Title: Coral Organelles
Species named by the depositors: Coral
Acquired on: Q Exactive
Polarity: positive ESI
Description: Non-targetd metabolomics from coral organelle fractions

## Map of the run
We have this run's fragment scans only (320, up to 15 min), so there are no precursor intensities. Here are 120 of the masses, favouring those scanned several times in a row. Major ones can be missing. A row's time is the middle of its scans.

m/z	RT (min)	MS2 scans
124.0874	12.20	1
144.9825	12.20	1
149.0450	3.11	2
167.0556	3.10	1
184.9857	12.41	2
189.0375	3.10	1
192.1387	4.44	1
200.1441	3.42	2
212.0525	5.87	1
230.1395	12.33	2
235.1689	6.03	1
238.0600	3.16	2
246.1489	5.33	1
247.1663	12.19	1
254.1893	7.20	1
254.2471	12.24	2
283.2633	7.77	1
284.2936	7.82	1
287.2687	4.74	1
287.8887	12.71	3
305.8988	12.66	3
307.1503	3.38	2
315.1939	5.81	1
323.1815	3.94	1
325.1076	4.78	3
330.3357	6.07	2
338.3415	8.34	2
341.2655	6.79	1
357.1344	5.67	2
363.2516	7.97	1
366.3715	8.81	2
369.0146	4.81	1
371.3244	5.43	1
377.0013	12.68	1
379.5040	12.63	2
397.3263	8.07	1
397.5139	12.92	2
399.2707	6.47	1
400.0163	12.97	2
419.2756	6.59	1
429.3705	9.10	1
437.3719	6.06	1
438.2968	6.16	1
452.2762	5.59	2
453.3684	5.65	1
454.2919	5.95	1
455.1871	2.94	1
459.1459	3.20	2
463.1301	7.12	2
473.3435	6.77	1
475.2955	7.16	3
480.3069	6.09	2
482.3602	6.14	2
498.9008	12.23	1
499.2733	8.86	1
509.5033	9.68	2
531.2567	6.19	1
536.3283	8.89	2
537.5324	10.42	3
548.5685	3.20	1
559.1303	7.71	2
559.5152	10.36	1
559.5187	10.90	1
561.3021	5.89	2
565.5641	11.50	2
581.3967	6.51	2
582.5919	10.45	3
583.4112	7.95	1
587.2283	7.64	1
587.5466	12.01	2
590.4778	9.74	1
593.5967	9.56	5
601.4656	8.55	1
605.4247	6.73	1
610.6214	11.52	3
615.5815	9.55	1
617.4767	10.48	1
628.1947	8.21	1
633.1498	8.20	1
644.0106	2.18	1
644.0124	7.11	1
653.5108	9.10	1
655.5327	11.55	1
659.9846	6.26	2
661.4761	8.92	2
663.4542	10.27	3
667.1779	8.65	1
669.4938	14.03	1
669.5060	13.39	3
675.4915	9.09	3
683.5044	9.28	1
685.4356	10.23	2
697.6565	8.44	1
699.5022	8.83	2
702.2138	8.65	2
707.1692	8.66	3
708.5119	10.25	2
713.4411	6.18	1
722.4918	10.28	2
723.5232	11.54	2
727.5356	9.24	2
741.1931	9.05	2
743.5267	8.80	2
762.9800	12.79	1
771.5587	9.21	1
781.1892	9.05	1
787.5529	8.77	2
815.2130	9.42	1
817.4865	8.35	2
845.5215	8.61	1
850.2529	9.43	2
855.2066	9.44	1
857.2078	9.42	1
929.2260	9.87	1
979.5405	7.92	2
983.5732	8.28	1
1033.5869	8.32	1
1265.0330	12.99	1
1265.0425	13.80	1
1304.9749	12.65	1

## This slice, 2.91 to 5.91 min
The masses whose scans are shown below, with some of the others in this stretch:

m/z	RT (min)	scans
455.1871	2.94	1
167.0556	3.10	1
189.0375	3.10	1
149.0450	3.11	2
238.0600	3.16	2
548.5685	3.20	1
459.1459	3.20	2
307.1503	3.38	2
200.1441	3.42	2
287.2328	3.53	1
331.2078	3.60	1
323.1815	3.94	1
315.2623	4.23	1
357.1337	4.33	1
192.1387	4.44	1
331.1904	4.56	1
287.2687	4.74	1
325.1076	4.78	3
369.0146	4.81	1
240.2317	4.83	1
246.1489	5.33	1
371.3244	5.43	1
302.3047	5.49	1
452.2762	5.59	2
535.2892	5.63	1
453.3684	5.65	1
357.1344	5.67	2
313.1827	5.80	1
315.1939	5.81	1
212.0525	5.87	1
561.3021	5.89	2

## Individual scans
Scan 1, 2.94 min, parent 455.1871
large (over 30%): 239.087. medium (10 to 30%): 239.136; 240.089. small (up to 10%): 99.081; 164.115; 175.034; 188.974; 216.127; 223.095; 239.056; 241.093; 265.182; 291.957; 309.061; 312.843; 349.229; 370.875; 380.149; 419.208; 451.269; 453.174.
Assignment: Reads as metal adduct ion. Confidence 0.53.

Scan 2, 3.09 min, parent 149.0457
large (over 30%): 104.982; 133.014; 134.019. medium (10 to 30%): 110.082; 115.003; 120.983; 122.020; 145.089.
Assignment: Fragments: 133.014 C5H9S2+, 104.982 C3H5S2+. Tentative composition C6H13S2+. Confidence 0.71.

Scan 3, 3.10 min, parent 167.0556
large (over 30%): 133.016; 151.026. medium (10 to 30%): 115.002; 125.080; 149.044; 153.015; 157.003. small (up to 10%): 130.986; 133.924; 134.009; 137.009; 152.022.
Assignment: Tentative composition C5H11O6+. A better scan would help confirm this. Some main peaks are unassigned, so the spectrum may be mixed.

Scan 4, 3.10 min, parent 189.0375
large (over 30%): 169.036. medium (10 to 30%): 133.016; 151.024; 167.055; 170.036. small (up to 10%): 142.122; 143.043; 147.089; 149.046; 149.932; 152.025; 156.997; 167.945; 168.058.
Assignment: Tentative composition C5H10NaO6+. This ion alone may not settle the call. Some main peaks are unassigned, so the spectrum may be mixed.

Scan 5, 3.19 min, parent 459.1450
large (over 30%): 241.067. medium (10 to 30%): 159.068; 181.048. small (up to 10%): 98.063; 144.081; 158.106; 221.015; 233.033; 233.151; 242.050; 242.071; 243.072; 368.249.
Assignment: Composition C18H28NaO12+; not identified further.

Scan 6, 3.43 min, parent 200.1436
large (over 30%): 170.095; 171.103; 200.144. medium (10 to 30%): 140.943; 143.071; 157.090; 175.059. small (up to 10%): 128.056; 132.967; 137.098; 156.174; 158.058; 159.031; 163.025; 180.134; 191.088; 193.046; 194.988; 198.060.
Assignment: Composition C14H18N+; not identified further. A better scan would help confirm this.

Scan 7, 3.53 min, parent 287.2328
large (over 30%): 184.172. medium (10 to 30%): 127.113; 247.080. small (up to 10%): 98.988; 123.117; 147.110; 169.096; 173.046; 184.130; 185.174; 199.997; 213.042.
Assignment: Composition C15H31N2O3+; not identified further. A better scan would help confirm this. Some main peaks are unassigned, so the spectrum may be mixed.

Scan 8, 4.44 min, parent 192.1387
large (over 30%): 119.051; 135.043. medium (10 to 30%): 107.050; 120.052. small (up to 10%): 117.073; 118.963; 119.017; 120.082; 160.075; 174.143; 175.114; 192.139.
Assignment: Composition C12H18NO+; not identified further. A better scan would help confirm this. Some main peaks are unassigned, so the spectrum may be mixed.

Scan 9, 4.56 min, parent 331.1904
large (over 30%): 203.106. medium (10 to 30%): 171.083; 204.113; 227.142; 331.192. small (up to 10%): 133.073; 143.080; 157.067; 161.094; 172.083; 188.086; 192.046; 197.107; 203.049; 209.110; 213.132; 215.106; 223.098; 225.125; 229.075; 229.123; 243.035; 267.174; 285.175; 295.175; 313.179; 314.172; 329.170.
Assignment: Fragment formulas: 267.174 C19H23O+, 229.123 C15H17O2+, 203.106 C13H15O2+. Likely formula C20H26O4 ([M+H]+, ion C20H27O4+). Confidence 0.81.

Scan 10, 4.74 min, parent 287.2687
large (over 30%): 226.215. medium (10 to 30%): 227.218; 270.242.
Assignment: Mass differences fit NH3 to 270.242. Tentative composition C16H35N2O2+. A better scan would help confirm this.

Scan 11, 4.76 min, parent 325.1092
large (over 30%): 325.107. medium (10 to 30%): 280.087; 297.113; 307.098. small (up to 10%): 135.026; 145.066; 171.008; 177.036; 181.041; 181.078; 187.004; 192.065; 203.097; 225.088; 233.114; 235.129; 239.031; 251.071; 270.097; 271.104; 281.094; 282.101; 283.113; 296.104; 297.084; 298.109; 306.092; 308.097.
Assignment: Mass differences fit H2O to 307.098, CO to 297.113, CH3NO to 280.087. No formula scored well. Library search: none.

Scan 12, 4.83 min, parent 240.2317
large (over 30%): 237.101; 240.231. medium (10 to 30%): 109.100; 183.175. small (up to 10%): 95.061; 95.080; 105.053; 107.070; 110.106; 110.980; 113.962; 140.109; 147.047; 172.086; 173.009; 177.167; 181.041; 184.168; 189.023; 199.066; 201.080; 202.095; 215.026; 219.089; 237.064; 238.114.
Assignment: Mass differences fit C4H8 to 184.168. No formula scored well. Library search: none.

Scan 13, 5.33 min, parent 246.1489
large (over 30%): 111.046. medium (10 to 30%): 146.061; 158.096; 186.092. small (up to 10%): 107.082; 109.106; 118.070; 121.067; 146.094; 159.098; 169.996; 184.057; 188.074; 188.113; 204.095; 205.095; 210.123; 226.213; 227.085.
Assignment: Fragment formulas: 186.092 C12H12NO+, 158.096 C11H12N+, 146.061 C9H8NO+. Tentative composition C15H20NO2+. Some main peaks are unassigned, so the spectrum may be mixed.

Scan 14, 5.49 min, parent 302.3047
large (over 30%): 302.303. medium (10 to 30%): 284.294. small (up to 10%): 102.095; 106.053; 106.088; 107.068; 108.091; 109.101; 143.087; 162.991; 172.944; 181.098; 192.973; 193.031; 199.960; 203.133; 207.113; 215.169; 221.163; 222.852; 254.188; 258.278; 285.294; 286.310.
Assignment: Mass differences fit H2O to 284.294. No formula scored well. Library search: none.

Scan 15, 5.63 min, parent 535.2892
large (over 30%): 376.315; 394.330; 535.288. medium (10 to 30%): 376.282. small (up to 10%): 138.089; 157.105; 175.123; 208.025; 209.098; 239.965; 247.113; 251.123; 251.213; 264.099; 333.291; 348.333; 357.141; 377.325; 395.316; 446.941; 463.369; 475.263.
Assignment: Tentative composition C27H44NaO9+. A better scan would help confirm this.

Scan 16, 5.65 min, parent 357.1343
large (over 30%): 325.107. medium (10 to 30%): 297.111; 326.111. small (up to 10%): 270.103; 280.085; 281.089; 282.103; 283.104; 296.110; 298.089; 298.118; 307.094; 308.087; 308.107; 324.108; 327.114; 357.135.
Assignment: Mass differences fit CH4O to 325.107. Tentative composition C20H21O6+. A better scan would help confirm this. Confidence 0.71.

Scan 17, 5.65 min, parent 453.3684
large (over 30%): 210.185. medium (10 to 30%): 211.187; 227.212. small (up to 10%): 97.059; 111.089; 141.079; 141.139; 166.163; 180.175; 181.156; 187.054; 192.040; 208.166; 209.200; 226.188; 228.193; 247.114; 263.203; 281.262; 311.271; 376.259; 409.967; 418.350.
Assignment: Tentative composition C26H49N2O4+. A better scan would help confirm this. Confidence 0.83.

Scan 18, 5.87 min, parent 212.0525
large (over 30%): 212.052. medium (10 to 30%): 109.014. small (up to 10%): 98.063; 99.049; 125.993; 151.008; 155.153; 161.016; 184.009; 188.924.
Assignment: Composition C13H10NS+; not identified further. A better scan would help confirm this.

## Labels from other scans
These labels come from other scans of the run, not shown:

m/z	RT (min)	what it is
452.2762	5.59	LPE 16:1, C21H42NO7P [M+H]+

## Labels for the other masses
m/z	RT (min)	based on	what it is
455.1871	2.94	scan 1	probably a metal adduct ion
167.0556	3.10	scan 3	tentatively C5H11O6+ (the spectrum may be mixed)
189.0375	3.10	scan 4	tentatively C5H10NaO6+ (the spectrum may be mixed)
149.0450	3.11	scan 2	tentatively C6H13S2+
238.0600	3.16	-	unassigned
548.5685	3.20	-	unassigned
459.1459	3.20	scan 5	probably C18H28NaO12+
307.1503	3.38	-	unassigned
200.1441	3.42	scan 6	probably C14H18N+
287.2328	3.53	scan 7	probably C15H31N2O3+ (the spectrum may be mixed)
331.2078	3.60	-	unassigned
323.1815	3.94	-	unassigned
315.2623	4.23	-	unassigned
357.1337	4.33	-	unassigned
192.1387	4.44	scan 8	probably C12H18NO+ (the spectrum may be mixed)
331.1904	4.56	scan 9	probably C20H26O4 [M+H]+
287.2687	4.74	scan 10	tentatively C16H35N2O2+
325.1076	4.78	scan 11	unassigned
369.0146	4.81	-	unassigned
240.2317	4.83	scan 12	unassigned
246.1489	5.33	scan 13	tentatively C15H20NO2+ (the spectrum may be mixed)
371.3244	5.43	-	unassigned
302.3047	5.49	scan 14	unassigned
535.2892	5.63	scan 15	tentatively C27H44NaO9+
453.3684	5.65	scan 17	tentatively C26H49N2O4+
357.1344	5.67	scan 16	tentatively C20H21O6+
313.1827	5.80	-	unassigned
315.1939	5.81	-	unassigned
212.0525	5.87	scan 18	probably C13H10NS+
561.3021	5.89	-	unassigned